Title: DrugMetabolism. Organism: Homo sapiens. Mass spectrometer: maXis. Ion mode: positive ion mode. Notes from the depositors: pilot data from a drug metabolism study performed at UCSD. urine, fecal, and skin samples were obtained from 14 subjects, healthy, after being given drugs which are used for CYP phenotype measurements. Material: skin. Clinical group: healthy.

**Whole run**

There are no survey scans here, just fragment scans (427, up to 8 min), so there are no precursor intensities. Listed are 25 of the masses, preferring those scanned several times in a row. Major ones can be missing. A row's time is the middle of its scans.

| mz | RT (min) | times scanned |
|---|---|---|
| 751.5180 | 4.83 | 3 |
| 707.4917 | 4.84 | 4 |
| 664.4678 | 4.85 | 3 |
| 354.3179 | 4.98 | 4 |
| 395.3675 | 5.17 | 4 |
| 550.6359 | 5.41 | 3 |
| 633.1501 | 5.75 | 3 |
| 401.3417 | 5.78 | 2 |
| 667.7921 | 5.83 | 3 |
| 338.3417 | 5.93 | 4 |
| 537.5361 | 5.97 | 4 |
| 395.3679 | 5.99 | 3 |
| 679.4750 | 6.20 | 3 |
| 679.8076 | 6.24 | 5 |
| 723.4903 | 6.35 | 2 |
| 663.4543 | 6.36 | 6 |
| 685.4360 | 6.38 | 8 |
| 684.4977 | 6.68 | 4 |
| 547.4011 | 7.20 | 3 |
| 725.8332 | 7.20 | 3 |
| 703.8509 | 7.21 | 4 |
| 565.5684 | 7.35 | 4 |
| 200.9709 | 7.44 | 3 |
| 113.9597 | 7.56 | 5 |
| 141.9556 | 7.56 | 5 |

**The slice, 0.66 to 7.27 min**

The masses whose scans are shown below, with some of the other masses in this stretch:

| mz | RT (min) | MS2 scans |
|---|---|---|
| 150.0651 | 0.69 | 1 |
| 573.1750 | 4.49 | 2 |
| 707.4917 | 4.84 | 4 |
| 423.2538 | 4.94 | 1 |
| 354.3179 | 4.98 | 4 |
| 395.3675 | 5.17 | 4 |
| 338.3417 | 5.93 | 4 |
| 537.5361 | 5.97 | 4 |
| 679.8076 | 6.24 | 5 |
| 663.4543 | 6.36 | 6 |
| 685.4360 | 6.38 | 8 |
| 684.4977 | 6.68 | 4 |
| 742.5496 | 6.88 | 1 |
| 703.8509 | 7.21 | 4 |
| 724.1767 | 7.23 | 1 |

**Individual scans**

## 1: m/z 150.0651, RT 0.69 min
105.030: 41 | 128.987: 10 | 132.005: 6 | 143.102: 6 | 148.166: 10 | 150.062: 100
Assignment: Tentative composition C7H8N3O+. This scan alone may not settle the call.

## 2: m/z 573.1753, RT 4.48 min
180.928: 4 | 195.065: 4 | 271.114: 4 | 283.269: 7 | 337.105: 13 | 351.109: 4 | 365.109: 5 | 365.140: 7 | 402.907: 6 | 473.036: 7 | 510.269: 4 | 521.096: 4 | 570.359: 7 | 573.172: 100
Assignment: Composition C30H30NaO10+; not identified further. Another ion of the same compound would help confirm this.

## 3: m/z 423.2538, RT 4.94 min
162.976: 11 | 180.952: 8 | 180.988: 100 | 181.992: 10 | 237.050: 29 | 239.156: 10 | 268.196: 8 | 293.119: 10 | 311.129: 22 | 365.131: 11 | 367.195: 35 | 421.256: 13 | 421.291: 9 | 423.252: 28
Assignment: Tentative composition C20H40O7P+. This scan alone may not settle the call.
Peak assignments: 423.252 precursor; 237.050 C8H14O6P+ (C12H26O lost); 180.988 C4H6O6P+
Candidates for C20H39O7P [M+H]+, with the chance of each: 25% dibutyl 2-dibutoxyphosphorylbutanedioate, CCCCOC(=O)CC(C(=O)OCCCC)P(=O)(OCCCC)OCCCC; 7% (1,4-dioctoxy-1,4-dioxobutan-2-yl)phosphonic acid, CCCCCCCCOC(=O)CC(C(=O)OCCCCCCCC)P(=O)(O)O; 68% other

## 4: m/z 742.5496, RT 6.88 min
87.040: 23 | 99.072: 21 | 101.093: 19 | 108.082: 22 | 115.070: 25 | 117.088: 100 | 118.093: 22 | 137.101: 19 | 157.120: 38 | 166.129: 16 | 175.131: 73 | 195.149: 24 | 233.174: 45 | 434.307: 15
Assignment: Fragments with one fitting formula: 108.082 C7H10N+. No confident formula. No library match.

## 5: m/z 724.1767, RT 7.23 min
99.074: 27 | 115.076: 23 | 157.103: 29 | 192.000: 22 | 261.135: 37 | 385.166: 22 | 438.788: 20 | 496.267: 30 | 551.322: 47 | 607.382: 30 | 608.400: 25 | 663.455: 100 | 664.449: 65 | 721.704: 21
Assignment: Fragments with one fitting formula: 115.076 C6H11O2+. No confident formula. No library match.

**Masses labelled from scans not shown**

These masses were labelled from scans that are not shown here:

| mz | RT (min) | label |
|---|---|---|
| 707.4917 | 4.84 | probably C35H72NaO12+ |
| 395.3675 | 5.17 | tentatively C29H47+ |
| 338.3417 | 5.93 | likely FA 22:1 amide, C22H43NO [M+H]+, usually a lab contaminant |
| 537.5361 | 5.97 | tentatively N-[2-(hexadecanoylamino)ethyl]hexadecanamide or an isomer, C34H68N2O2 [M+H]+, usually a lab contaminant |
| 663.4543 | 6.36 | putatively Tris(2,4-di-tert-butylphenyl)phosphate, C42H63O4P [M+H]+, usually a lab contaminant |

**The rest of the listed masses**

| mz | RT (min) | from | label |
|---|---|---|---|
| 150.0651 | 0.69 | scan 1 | tentatively C7H8N3O+ |
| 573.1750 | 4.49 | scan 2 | probably C30H30NaO10+ |
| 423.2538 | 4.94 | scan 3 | tentatively C20H40O7P+ |
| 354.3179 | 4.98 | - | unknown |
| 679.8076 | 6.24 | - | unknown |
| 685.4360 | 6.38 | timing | probably [M+Na]+ of the molecule that gives 663.4543 (putatively Tris(2,4-di-tert-butylphenyl)phosphate), usually a lab contaminant |
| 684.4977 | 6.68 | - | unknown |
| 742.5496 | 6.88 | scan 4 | unknown |
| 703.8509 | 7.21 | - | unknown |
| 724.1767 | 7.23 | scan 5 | unknown |

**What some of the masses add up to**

- At 6.36 min, 2 masses probably come from one molecule, putatively Tris(2,4-di-tert-butylphenyl)phosphate (C42H63O4P), usually a lab contaminant: 663.4543 [M+H]+ and 685.4360 [M+Na]+.